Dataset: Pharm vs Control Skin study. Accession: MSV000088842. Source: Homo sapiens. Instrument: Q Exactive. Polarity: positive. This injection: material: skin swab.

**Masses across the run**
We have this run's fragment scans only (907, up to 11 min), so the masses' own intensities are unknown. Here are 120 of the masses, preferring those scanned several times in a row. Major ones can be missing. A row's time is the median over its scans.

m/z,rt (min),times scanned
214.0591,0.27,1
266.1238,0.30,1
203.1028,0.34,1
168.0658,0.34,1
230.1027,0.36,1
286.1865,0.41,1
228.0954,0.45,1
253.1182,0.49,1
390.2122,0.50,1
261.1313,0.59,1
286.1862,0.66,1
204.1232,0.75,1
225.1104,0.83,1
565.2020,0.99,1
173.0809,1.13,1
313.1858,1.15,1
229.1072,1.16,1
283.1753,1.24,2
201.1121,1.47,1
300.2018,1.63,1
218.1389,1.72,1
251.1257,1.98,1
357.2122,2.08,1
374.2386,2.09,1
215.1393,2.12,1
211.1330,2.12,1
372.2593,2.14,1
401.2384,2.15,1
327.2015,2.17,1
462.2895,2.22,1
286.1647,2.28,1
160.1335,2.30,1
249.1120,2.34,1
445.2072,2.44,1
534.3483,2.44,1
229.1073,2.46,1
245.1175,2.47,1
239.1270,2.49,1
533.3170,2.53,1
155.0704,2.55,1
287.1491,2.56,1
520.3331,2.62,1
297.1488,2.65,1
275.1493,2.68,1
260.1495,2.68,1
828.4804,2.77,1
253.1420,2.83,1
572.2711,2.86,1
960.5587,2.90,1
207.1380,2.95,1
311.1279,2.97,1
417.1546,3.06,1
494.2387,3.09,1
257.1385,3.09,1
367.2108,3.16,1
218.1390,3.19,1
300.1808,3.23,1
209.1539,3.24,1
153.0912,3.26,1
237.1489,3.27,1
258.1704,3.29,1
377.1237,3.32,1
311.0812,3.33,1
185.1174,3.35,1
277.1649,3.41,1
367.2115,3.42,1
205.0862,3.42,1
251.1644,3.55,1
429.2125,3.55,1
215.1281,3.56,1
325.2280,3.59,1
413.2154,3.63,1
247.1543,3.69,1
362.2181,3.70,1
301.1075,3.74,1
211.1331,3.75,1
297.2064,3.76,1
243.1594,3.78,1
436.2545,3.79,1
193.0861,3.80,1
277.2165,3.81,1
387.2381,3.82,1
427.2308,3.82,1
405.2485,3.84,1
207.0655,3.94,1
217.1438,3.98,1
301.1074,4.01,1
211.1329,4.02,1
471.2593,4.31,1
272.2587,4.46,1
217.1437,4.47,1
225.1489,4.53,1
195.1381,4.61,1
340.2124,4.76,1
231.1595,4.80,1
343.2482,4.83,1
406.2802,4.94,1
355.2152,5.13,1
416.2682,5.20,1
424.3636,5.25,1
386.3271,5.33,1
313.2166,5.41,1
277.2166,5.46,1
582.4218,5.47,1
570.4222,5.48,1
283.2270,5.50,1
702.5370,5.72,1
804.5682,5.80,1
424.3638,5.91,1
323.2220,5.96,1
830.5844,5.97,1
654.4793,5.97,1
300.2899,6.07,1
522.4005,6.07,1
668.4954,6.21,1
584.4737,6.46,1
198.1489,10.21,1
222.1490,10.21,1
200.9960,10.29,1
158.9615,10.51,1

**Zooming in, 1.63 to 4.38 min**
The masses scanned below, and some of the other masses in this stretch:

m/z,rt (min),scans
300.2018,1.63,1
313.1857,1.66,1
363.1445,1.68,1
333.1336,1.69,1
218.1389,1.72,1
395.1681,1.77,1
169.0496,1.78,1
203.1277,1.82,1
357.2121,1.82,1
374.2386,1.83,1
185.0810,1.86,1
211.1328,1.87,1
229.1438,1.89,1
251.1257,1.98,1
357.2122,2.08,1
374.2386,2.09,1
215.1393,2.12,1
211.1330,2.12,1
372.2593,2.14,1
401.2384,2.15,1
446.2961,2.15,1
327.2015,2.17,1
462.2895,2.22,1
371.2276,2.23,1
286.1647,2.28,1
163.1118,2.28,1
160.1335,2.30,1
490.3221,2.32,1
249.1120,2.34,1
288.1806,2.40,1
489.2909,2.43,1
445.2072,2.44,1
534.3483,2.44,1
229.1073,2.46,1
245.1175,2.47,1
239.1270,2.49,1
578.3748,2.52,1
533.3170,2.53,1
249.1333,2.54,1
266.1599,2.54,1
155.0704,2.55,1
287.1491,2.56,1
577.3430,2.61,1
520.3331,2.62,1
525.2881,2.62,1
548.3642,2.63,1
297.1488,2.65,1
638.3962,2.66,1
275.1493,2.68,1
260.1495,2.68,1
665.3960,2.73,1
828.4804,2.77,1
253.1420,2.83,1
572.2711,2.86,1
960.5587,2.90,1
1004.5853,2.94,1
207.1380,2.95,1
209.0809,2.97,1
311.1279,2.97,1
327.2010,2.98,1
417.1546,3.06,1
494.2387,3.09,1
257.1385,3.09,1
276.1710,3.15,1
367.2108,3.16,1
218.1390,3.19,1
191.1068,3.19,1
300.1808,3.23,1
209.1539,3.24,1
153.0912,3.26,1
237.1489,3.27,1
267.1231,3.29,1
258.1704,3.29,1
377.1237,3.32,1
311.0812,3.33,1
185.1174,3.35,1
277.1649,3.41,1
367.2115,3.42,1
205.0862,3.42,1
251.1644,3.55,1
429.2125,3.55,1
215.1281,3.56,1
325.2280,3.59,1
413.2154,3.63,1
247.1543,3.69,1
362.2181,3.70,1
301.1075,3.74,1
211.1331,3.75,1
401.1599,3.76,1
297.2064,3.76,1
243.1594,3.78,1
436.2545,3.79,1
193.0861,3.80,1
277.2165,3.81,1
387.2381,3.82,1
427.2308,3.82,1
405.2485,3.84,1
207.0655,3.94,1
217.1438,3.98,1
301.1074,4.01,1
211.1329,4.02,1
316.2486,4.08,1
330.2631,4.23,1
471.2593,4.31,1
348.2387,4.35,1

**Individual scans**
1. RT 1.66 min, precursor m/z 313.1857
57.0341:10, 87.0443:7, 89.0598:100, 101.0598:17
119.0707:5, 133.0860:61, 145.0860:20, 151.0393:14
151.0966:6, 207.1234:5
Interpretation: Ion C13H29O8+, likely [M+H]+ of C13H28O8; structure open. (p = 0.97). Class: Glycerolipids.
Ranked candidates for C13H28O8 [M+H]+: OCCOCCOCCOCC(O)COCCOCCO (in silico): 0.13; OCCOCCOCCOCC(CO)OCCOCCO: 0.08; OCCOCCOCC(COCCO)OCCOCCO: 0.04; pentaerythritol ethoxylate (3/4 EO/OH), OCCOCC(COCCO)(COCCO)COCCO: 0.03; none of these: 0.72
Peak assignments: 57.0341 C3H5O+; 87.0443 C4H7O2+; 89.0598 C4H9O2+; 101.0598 C5H9O2+; 119.0707 C5H11O3+; 133.0860 C6H13O3+; 145.0860 C7H13O3+; 151.0393 C8H7O3+; 151.0966 C6H15O4+; 207.1234 C9H19O5+

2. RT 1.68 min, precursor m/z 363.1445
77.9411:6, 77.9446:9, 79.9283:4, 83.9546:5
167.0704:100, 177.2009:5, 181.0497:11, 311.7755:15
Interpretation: Tentative composition C19H23O7+. (p = 0.55).
Peak assignments: 167.0704 C9H11O3+; 181.0497 C9H9O4+

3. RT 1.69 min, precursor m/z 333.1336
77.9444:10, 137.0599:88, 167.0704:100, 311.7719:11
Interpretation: Tentative composition C18H21O6+. (p = 0.80).
Peak assignments: 137.0599 C8H9O2+; 167.0704 C9H11O3+

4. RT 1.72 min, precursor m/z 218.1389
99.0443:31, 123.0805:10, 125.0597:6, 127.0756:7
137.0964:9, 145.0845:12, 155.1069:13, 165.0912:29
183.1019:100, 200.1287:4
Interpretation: The ion is C10H20NO4+. (p = 1.00).
Peak assignments: 99.0443 C5H7O2+; 123.0805 C8H11O+; 125.0597 C7H9O2+; 127.0756 C7H11O2+; 137.0964 C9H13O+; 155.1069 C9H15O2+; 165.0912 C10H13O2+; 183.1019 C10H15O3+; 200.1287 C10H18NO3+

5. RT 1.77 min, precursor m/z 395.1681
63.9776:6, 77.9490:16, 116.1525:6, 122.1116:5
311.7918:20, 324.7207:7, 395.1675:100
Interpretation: The ion is C15H32KO9+. This ion alone may not settle the call.

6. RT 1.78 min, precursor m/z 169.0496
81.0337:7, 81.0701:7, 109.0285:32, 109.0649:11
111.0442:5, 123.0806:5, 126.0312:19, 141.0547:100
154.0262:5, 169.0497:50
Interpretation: The ion is C8H9O4+. (p = 1.00).
Peak assignments: 81.0337 C5H5O+; 81.0701 C6H9+; 109.0285 C6H5O2+; 111.0442 C6H7O2+; 126.0312 C6H6O3+•; 141.0547 C7H9O3+; 169.0497 precursor

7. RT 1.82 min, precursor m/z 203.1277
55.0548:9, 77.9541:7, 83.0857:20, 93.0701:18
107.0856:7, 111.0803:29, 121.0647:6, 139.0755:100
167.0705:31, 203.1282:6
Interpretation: [M+H]+ of C10H18O4; a weak lead is Sebacic acid, O=C(O)CCCCCCCCC(=O)O or something close to it. (p = 0.52).
Ranked candidates for C10H18O4 [M+H]+: Sebacic acid, O=C(O)CCCCCCCCC(=O)O: 0.43; none of these: 0.57
Peak assignments: 55.0548 C4H7+; 83.0857 C6H11+; 93.0701 C7H9+; 107.0856 C8H11+; 111.0803 C7H11O+; 121.0647 C8H9O+; 139.0755 C8H11O2+; 203.1282 precursor

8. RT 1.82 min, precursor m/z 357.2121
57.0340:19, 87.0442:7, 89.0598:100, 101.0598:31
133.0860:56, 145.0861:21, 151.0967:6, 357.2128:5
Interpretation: Ion C15H33O9+, likely [M+H]+ of C15H32O9; structure open. (p = 1.00).
Ranked candidates for C15H32O9 [M+H]+: 1,3-bis[2-[2-(2-hydroxyethoxy)ethoxy]ethoxy]propan-2-ol, OCCOCCOCCOCC(O)COCCOCCOCCO: 0.10; OCCOCCOCCOCCOCC(O)COCCOCCO (in silico): 0.07; none of these: 0.83
Peak assignments: 57.0340 C3H5O+; 87.0442 C4H7O2+; 89.0598 C4H9O2+; 101.0598 C5H9O2+; 133.0860 C6H13O3+; 145.0861 C7H13O3+; 151.0967 C6H15O4+; 357.2128 precursor

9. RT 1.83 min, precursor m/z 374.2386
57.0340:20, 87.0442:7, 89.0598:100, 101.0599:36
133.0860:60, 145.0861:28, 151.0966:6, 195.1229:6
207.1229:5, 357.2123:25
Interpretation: Appears at about the same time as scan 8, and together they fit one molecule, C15H32O9, as [M+H]+ there and [M+NH4]+ here. [M+NH4]+ of C15H32O9; a weak lead is 1,3-bis[2-[2-(2-hydroxyethoxy)ethoxy]ethoxy]propan-2-ol, OCCOCCOCCOCC(O)COCCOCCOCCO or something close to it. (p = 0.51).
Ranked candidates for C15H32O9 [M+NH4]+: 1,3-bis[2-[2-(2-hydroxyethoxy)ethoxy]ethoxy]propan-2-ol, OCCOCCOCCOCC(O)COCCOCCOCCO: 0.32; OCCOCCOCC(COCCOCCO)OCCOCCO: 0.07; OCCOCCOCCOCCOCCOCCOCC(O)CO: 0.04; none of these: 0.57
Peak assignments: 57.0340 C3H5O+; 87.0442 C4H7O2+; 89.0598 C4H9O2+; 101.0599 C5H9O2+; 133.0860 C6H13O3+; 145.0861 C7H13O3+; 151.0966 C6H15O4+; 195.1229 C8H19O5+; 357.2123 C15H33O9+

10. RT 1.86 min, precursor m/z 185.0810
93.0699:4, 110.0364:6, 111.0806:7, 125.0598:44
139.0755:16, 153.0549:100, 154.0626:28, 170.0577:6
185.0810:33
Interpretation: [M+H]+ of 3,4,5-Trimethoxyphenol (C9H12O4); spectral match. c1(OC)cc(O)cc(OC)c1OC.
Peak assignments: 125.0598 C7H9O2+; 153.0549 C8H9O3+; 154.0626 C8H10O3+•; 185.0810 precursor

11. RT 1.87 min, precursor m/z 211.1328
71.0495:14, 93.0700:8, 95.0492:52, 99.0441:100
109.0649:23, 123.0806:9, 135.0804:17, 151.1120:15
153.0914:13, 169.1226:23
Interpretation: The ion is C12H19O3+. (p = 1.00).
Peak assignments: 71.0495 C4H7O+; 93.0700 C7H9+; 95.0492 C6H7O+; 99.0441 C5H7O2+; 109.0649 C7H9O+; 123.0806 C8H11O+; 135.0804 C9H11O+; 151.1120 C10H15O+; 153.0914 C9H13O2+; 169.1226 C10H17O2+

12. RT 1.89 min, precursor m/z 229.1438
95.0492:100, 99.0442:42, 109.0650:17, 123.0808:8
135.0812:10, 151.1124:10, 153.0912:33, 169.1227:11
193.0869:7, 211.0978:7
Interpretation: Ion C12H21O4+, likely [M+H]+ of C12H20O4; structure open. (p = 0.93).
Peak assignments: 95.0492 C6H7O+; 99.0442 C5H7O2+; 109.0650 C7H9O+; 123.0808 C8H11O+; 135.0812 C9H11O+; 151.1124 C10H15O+; 153.0912 C9H13O2+; 169.1227 C10H17O2+

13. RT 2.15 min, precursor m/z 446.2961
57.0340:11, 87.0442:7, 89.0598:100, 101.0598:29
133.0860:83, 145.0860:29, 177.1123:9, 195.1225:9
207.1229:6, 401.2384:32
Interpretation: Ion C19H44NO10+, likely [M+NH4]+ of C19H40O10; structure open. (p = 0.97).
Peak assignments: 57.0340 C3H5O+; 87.0442 C4H7O2+; 89.0598 C4H9O2+; 101.0598 C5H9O2+; 133.0860 C6H13O3+; 145.0860 C7H13O3+; 177.1123 C8H17O4+; 195.1225 C8H19O5+; 207.1229 C9H19O5+; 401.2384 C17H37O10+

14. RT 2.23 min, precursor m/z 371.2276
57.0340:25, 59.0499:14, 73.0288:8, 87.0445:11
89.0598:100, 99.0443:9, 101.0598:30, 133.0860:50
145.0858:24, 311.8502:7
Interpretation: [M+H]+ of C16H34O9; a weak lead is Octaethylene glycol, OCCOCCOCCOCCOCCOCCOCCOCCO or something close to it. (p = 0.67).
Ranked candidates for C16H34O9 [M+H]+: Octaethylene glycol, OCCOCCOCCOCCOCCOCCOCCOCCO: 0.42; COC(COCCOCCOCCOCCOCCOCCO)OC: 0.04; none of these: 0.54
Peak assignments: 57.0340 C3H5O+; 59.0499 C3H7O+; 73.0288 C3H5O2+; 87.0445 C4H7O2+; 89.0598 C4H9O2+; 99.0443 C5H7O2+; 101.0598 C5H9O2+; 133.0860 C6H13O3+; 145.0858 C7H13O3+

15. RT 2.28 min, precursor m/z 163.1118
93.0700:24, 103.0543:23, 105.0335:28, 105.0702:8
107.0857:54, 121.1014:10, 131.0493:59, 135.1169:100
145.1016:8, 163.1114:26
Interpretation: The ion is C11H15O+. (p = 1.00).
Peak assignments: 93.0700 C7H9+; 103.0543 C8H7+; 105.0335 C7H5O+; 105.0702 C8H9+; 107.0857 C8H11+; 121.1014 C9H13+; 135.1169 C10H15+; 145.1016 C11H13+; 163.1114 precursor

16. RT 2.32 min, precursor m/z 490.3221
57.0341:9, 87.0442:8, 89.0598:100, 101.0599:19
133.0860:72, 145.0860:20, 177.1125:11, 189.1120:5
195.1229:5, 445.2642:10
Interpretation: Ion C21H48NO11+, likely [M+NH4]+ of C21H44O11; structure open. (p = 0.91).
Peak assignments: 57.0341 C3H5O+; 87.0442 C4H7O2+; 89.0598 C4H9O2+; 101.0599 C5H9O2+; 133.0860 C6H13O3+; 145.0860 C7H13O3+; 177.1125 C8H17O4+; 189.1120 C9H17O4+; 195.1229 C8H19O5+; 445.2642 C19H41O11+

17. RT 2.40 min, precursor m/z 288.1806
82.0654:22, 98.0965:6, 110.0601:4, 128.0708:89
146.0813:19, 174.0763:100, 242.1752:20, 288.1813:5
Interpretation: Ion C14H26NO5+, likely [M+H]+ of C14H25NO5; structure open. (p = 0.99).
Peak assignments: 82.0654 C5H8N+; 98.0965 C6H12N+; 110.0601 C6H8NO+; 128.0708 C6H10NO2+; 146.0813 C6H12NO3+; 174.0763 C7H12NO4+; 242.1752 C13H24NO3+; 288.1813 precursor

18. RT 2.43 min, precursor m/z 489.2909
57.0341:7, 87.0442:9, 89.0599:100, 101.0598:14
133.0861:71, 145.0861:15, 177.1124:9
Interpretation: The ion is C21H45O12+. (p = 0.97).
Peak assignments: 57.0341 C3H5O+; 87.0442 C4H7O2+; 89.0599 C4H9O2+; 101.0598 C5H9O2+; 133.0861 C6H13O3+; 145.0861 C7H13O3+; 177.1124 C8H17O4+

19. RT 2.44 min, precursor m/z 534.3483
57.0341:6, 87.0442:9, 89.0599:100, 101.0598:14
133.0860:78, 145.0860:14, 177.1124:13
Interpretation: Ion C23H52NO12+, likely [M+NH4]+ of C23H48O12; structure open. (p = 0.95).
Ranked candidates for C23H48O12 [M+NH4]+: COCCOCCOCCOCCOCCOCCOCCOCCOCCOCCOCCO: 0.17; CC(O)COCCOCCOCCOCCOCCOCCOCCOCCOCCOCCO: 0.08; none of these: 0.75
Peak assignments: 57.0341 C3H5O+; 87.0442 C4H7O2+; 89.0599 C4H9O2+; 101.0598 C5H9O2+; 133.0860 C6H13O3+; 145.0860 C7H13O3+; 177.1124 C8H17O4+

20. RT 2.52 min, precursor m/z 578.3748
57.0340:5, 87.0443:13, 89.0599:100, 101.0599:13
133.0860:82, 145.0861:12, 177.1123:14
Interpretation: Ion C25H56NO13+, likely [M+NH4]+ of C25H52O13; structure open. (p = 0.96).
Ranked candidates for C25H52O13 [M+NH4]+: COCCOCCOCCOCCOCCOCCOCCOCCOCCOCCOCCOCCO: 0.19; CC(O)COCCOCCOCCOCCOCCOCCOCCOCCOCCOCCOCCO: 0.11; none of these: 0.70
Peak assignments: 57.0340 C3H5O+; 87.0443 C4H7O2+; 89.0599 C4H9O2+; 101.0599 C5H9O2+; 133.0860 C6H13O3+; 145.0861 C7H13O3+; 177.1123 C8H17O4+

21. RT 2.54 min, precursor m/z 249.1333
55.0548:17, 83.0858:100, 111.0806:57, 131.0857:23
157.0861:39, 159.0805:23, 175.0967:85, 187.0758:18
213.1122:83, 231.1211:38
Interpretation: Tentatively the lipid MG 8:1;O2 (C11H20O6, [M+H]+). (p = 0.56).
Peak assignments: 55.0548 C4H7+; 83.0858 C6H11+; 111.0806 C7H11O+; 131.0857 C10H11+; 157.0861 C8H13O3+; 159.0805 C11H11O+; 175.0967 C8H15O4+; 213.1122 C11H17O4+

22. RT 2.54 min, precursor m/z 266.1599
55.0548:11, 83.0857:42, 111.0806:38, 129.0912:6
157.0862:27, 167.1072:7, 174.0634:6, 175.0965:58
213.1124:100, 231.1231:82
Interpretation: Appears at about the same time as scan 21, and together they fit one molecule, C11H20O6, as [M+H]+ there and [M+NH4]+ here. Tentatively the lipid MG 8:1;O2 (C11H20O6, [M+NH4]+). (p = 0.77).
Peak assignments: 55.0548 C4H7+; 83.0857 C6H11+; 111.0806 C7H11O+; 129.0912 C7H13O2+; 157.0862 C8H13O3+; 167.1072 C10H15O2+; 175.0965 C8H15O4+; 213.1124 C11H17O4+; 231.1231 C11H19O5+

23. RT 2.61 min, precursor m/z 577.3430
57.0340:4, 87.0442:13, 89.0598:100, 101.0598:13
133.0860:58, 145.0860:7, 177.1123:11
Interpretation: The ion is C25H53O14+. (p = 0.95).
Peak assignments: 57.0340 C3H5O+; 87.0442 C4H7O2+; 89.0598 C4H9O2+; 101.0598 C5H9O2+; 133.0860 C6H13O3+; 145.0860 C7H13O3+; 177.1123 C8H17O4+

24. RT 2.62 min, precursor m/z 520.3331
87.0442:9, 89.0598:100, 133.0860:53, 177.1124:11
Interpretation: [M+NH4]+ of undecaethylene glycol (C22H46O12); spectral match. OCCOCCOCCOCCOCCOCCOCCOCCOCCOCCOCCO.
Peak assignments: 87.0442 C4H7O2+; 89.0598 C4H9O2+ (*CCOCCO); 133.0860 C6H13O3+ (*CCOCCOCCO); 177.1124 C8H17O4+ (*CCOCCOCCOCCO)

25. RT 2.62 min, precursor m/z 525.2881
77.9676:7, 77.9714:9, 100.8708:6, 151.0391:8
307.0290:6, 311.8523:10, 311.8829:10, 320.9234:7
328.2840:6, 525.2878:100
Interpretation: Comes out with scan 24, and the two masses fit one molecule, C22H46O12, as [M+NH4]+ there and [M+Na]+ here. That would make the ion C22H46NaO12+.

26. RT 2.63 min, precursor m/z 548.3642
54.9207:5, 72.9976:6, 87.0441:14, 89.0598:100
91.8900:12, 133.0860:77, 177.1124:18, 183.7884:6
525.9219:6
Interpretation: Ion C24H54NO12+, likely [M+NH4]+ of C24H50O12; structure open. (p = 0.92). Class: Organooxygen compounds.
Ranked candidates for C24H50O12 [M+NH4]+: CCOCCOCCOCCOCCOCCOCCOCCOCCOCCOCCOCCO (in silico): 0.13; none of these: 0.87
Peak assignments: 87.0441 C4H7O2+; 89.0598 C4H9O2+; 133.0860 C6H13O3+; 177.1124 C8H17O4+

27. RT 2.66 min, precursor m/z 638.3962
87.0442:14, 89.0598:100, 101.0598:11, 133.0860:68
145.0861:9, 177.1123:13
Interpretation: Ion C27H60NO15+, likely [M+NH4]+ of C27H56O15; structure open. (p = 0.96).
Ranked candidates for C27H56O15 [M+NH4]+: OCCOCCOCCOCCOCCOCCOCCOCCOCCOCCOCCOCOCCOCCO: 0.11; OCCOCCOCCOCCOCCOCCOCC(O)COCCOCCOCCOCCOCCOCCO (in silico): 0.10; none of these: 0.79
Peak assignments: 87.0442 C4H7O2+; 89.0598 C4H9O2+; 101.0598 C5H9O2+; 133.0860 C6H13O3+; 145.0861 C7H13O3+; 177.1123 C8H17O4+

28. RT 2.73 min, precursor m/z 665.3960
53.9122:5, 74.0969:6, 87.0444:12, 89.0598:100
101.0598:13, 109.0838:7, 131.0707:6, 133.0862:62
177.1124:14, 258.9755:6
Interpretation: Tentative composition C29H61O16+. (p = 0.56).
Ranked candidates for C29H60O16 [M+H]+: OCCOCCOCCOCCOCCOCCOCCOCC(O)COCCOCCOCCOCCOCCOCCO (in silico): 0.05; OCCOCCOCCOCCOCCOCCOCCOCCOCCOCCOCCOCCOCCOCC(O)CO (in silico): 0.03; OCCOCCOCCOCCOCCOCCOCCOCOCCOCCOCCOCCOCCOCCOCCO (in silico): 0.03; none of these: 0.89
Peak assignments: 87.0444 C4H7O2+; 89.0598 C4H9O2+; 101.0598 C5H9O2+; 131.0707 C6H11O3+; 133.0862 C6H13O3+; 177.1124 C8H17O4+

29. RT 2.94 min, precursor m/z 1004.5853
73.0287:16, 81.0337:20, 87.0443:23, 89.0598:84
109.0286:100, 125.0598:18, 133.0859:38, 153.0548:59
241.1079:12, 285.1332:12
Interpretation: Small ions: 153.0548 C8H9O3+, 133.0859 C6H13O3+, 125.0598 C7H9O2+, 109.0286 C6H5O2+, 89.0598 C4H9O2+, 87.0443 C4H7O2+, 81.0337 C5H5O+, 73.0287 C3H5O2+. Possible markers: 133.0859 (polyethylene glycol unit), 89.0598 (polyethylene glycol unit). No formula scored well. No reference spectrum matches.

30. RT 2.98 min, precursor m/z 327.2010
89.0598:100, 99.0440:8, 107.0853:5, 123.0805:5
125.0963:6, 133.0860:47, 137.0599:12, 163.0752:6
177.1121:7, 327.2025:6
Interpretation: [M+H]+ of C14H30O8; best candidate, uncertain: heptaethylene glycol, OCCOCCOCCOCCOCCOCCOCCO. (p = 0.58).
Ranked candidates for C14H30O8 [M+H]+: heptaethylene glycol, OCCOCCOCCOCCOCCOCCOCCO: 0.58; none of these: 0.42
Peak assignments: 89.0598 C4H9O2+; 99.0440 C5H7O2+; 107.0853 C8H11+; 123.0805 C8H11O+; 125.0963 C8H13O+; 133.0860 C6H13O3+; 137.0599 C8H9O2+; 163.0752 C10H11O2+; 177.1121 C8H17O4+; 327.2025 precursor

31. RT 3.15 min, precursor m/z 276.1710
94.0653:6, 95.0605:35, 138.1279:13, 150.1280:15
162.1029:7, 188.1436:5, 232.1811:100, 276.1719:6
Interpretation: The ion is C15H22N3O2+. (p = 0.95).
Ranked candidates for C15H21N3O2 [M+H]+: CCCCCc1cccn1C(Cc1cnc[nH]1)C(=O)O (in silico): 0.12; none of these: 0.88
Peak assignments: 94.0653 C6H8N+; 95.0605 C5H7N2+; 138.1279 C9H16N+; 150.1280 C10H16N+; 162.1029 C9H12N3+; 188.1436 C13H18N+; 232.1811 C14H22N3+; 276.1719 precursor

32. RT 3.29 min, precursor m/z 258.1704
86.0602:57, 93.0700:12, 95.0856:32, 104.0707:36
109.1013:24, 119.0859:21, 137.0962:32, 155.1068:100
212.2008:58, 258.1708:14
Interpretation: Ion C13H24NO4+, likely [M+H]+ of C13H23NO4; structure open. (p = 0.85).
Peak assignments: 86.0602 C4H8NO+; 93.0700 C7H9+; 95.0856 C7H11+; 104.0707 C4H10NO2+; 109.1013 C8H13+; 119.0859 C9H11+; 137.0962 C9H13O+; 155.1068 C9H15O2+; 258.1708 precursor

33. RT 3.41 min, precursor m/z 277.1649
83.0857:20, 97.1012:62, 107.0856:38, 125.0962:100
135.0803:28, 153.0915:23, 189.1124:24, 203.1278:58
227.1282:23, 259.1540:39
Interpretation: Ion C13H25O6+, likely [M+H]+ of C13H24O6; structure open. (p = 0.97).
Ranked candidates for C13H24O6 [M+H]+: 9-O-(2,3-dihydroxypropyl) 1-O-methyl nonanedioate, COC(=O)CCCCCCCC(=O)OCC(O)CO (in silico): 0.14; none of these: 0.86
Peak assignments: 83.0857 C6H11+; 97.1012 C7H13+; 107.0856 C8H11+; 125.0962 C8H13O+; 135.0803 C9H11O+; 189.1124 C9H17O4+; 203.1278 C10H19O4+; 227.1282 C12H19O4+; 259.1540 C13H23O5+

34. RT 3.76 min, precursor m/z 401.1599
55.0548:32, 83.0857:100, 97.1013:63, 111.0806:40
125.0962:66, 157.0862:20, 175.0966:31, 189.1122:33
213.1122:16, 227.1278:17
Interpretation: Precursor ion composition C22H25O7+; no structure assigned.
Peak assignments: 55.0548 C4H7+; 83.0857 C6H11+; 97.1013 C7H13+; 111.0806 C7H11O+; 125.0962 C8H13O+; 157.0862 C8H13O3+; 175.0966 C8H15O4+; 189.1122 C9H17O4+; 213.1122 C11H17O4+; 227.1278 C12H19O4+

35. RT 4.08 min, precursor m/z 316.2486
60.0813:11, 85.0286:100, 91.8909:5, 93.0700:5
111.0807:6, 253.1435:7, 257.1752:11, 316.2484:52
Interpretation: C17H33NO4, seen as [M+H]+: CAR 10:0.
Peak assignments: 60.0813 C3H10N+; 85.0286 C4H5O2+; 257.1752 C14H25O4+; 316.2484 precursor

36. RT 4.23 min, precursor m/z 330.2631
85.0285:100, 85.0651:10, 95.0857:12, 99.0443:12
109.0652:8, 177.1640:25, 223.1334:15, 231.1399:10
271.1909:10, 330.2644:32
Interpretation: Lipid: CAR 11:0 (C18H35NO4, [M+H]+).
Peak assignments: 85.0285 C4H5O2+; 85.0651 C5H9O+; 95.0857 C7H11+; 99.0443 C5H7O2+; 109.0652 C7H9O+; 177.1640 C13H21+; 271.1909 C15H27O4+; 330.2644 precursor

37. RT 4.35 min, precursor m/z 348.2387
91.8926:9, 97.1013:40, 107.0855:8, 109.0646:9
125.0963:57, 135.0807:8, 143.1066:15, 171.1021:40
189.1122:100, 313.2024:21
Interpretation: Ion C17H34NO6+, likely [M+NH4]+ of C17H30O6; structure open. (p = 0.95).
Peak assignments: 97.1013 C7H13+; 107.0855 C8H11+; 109.0646 C7H9O+; 125.0963 C8H13O+; 135.0807 C9H11O+; 143.1066 C8H15O2+; 171.1021 C9H15O3+; 189.1122 C9H17O4+

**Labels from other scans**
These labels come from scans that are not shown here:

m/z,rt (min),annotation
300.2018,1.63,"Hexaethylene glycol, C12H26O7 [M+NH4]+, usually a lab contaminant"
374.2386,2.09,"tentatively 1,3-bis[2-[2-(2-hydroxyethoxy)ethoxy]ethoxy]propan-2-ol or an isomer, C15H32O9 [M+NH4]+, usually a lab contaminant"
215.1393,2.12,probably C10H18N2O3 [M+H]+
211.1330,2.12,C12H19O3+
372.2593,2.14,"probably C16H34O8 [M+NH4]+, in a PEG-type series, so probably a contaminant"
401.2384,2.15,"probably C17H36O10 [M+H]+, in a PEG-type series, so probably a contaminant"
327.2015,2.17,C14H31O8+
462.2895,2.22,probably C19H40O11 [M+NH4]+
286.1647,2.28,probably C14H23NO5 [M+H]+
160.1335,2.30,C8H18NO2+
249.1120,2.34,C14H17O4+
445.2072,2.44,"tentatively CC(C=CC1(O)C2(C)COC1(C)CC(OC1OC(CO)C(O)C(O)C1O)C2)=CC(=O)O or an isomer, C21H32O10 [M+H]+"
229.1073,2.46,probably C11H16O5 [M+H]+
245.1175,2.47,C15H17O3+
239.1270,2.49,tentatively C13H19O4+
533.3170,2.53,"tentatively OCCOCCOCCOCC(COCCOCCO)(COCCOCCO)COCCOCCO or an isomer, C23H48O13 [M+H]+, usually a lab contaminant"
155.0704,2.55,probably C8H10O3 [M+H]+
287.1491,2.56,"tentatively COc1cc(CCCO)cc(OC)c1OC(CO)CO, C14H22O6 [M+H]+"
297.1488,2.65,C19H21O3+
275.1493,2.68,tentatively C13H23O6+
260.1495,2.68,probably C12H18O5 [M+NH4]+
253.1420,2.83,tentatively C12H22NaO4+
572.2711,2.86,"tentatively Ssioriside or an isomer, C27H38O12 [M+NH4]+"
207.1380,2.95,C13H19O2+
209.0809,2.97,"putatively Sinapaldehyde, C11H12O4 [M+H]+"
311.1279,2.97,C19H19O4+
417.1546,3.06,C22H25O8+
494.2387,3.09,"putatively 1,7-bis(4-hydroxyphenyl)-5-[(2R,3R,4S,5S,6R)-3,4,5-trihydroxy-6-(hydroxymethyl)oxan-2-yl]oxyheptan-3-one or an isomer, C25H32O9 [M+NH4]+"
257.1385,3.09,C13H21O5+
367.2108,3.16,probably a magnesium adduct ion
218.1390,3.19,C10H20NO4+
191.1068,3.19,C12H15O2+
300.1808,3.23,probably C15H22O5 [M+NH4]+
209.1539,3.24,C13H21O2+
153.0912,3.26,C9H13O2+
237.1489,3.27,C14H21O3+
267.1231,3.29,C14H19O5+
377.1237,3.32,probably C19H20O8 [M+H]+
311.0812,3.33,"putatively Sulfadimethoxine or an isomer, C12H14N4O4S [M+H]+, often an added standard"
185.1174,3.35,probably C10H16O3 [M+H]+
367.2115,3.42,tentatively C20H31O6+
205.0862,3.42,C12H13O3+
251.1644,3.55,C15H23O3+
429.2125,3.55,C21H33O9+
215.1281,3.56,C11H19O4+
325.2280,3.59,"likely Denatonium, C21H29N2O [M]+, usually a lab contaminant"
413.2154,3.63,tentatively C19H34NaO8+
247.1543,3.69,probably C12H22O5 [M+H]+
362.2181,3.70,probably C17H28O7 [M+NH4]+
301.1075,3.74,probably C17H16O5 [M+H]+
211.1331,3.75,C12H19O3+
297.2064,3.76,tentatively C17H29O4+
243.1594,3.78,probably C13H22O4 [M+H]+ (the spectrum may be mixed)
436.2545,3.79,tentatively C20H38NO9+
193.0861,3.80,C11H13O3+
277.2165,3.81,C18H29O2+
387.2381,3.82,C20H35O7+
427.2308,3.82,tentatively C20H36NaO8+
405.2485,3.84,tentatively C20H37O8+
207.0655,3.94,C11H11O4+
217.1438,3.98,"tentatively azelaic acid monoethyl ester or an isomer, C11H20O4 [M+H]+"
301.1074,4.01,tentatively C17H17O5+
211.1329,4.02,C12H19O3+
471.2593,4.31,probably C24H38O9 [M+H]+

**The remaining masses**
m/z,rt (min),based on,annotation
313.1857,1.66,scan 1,"probably C13H28O8 [M+H]+, in a PEG-type series, so probably a contaminant"
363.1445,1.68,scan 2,tentatively C19H23O7+
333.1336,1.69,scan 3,tentatively C18H21O6+
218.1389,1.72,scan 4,C10H20NO4+
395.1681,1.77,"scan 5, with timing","probably [M+K]+ of the molecule that gives 374.2386 (C15H32O9), usually a lab contaminant"
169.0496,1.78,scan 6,C8H9O4+
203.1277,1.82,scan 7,"tentatively Sebacic acid or an isomer, C10H18O4 [M+H]+"
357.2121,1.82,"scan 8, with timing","probably [M+H]+ of the molecule that gives 374.2386 (C15H32O9), usually a lab contaminant"
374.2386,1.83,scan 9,"tentatively 1,3-bis[2-[2-(2-hydroxyethoxy)ethoxy]ethoxy]propan-2-ol or an isomer, C15H32O9 [M+NH4]+, usually a lab contaminant"
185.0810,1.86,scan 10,"putatively 3,4,5-Trimethoxyphenol, C9H12O4 [M+H]+"
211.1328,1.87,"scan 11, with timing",probably [M+H-H2O]+ of the molecule that gives 229.1438 (C12H20O4)
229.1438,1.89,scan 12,probably C12H20O4 [M+H]+
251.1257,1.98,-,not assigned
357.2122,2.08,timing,"probably [M+H]+ of the molecule that gives 374.2386 (C15H32O9), usually a lab contaminant"
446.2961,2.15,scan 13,"probably C19H40O10 [M+NH4]+, in a PEG-type series, so probably a contaminant"
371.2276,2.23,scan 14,"tentatively Octaethylene glycol or an isomer, C16H34O9 [M+H]+, usually a lab contaminant"
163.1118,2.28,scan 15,C11H15O+
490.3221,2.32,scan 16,"probably C21H44O11 [M+NH4]+, in a PEG-type series, so probably a contaminant"
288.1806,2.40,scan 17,probably C14H25NO5 [M+H]+
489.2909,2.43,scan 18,"C21H45O12+, in a PEG-type series, so probably a contaminant"
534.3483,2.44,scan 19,"probably C23H48O12 [M+NH4]+, in a PEG-type series, so probably a contaminant"
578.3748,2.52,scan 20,"probably C25H52O13 [M+NH4]+, in a PEG-type series, so probably a contaminant"
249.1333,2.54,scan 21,"tentatively MG 8:1;O2, C11H20O6 [M+H]+"
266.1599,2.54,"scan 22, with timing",probably [M+NH4]+ of the molecule that gives 249.1333 (tentatively MG 8:1;O2)
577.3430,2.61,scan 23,"C25H53O14+, in a PEG-type series, so probably a contaminant"
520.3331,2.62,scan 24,"putatively undecaethylene glycol, C22H46O12 [M+NH4]+, usually a lab contaminant"
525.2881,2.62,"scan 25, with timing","probably [M+Na]+ of the molecule that gives 520.3331 (putatively undecaethylene glycol), usually a lab contaminant"
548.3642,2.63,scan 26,"probably C24H50O12 [M+NH4]+, in a PEG-type series, so probably a contaminant"
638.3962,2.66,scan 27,"probably C27H56O15 [M+NH4]+, in a PEG-type series, so probably a contaminant"
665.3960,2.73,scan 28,"tentatively C29H61O16+, in a PEG-type series, so probably a contaminant"
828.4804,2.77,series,"likely a PEG-type polymer or detergent, in a series with steps of C2H4O"
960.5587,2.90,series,"likely a PEG-type polymer or detergent, in a series with steps of C2H4O"
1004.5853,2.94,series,"likely a PEG-type polymer or detergent, in a series with steps of C2H4O"
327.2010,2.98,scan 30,"tentatively heptaethylene glycol, C14H30O8 [M+H]+, usually a lab contaminant"
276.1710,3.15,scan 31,C15H22N3O2+
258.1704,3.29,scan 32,probably C13H23NO4 [M+H]+
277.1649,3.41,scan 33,probably C13H24O6 [M+H]+
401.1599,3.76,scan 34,C22H25O7+
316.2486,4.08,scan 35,"putatively CAR 10:0, C17H33NO4 [M+H]+"
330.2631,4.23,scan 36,"CAR 11:0, C18H35NO4 [M+H]+"
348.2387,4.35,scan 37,probably C17H30O6 [M+NH4]+

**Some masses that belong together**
- At 1.83 min, 3 masses probably come from one molecule, tentatively 1,3-bis[2-[2-(2-hydroxyethoxy)ethoxy]ethoxy]propan-2-ol or an isomer (C15H32O9), usually a lab contaminant: 374.2386 [M+NH4]+, 357.2121 [M+H]+ and 395.1681 [M+K]+.
- At 1.89 min, 2 masses probably come from one molecule, C12H20O4: 229.1438 [M+H]+ and 211.1328 [M+H-H2O]+.
- At 2.09 min, 2 masses probably come from one molecule, tentatively 1,3-bis[2-[2-(2-hydroxyethoxy)ethoxy]ethoxy]propan-2-ol or an isomer (C15H32O9), usually a lab contaminant: 374.2386 [M+NH4]+ and 357.2122 [M+H]+.
- At 2.54 min, 2 masses probably come from one molecule, tentatively MG 8:1;O2 (C11H20O6): 249.1333 [M+H]+ and 266.1599 [M+NH4]+.
- At 2.62 min, 2 masses probably come from one molecule, putatively undecaethylene glycol (C22H46O12), usually a lab contaminant: 520.3331 [M+NH4]+ and 525.2881 [M+Na]+.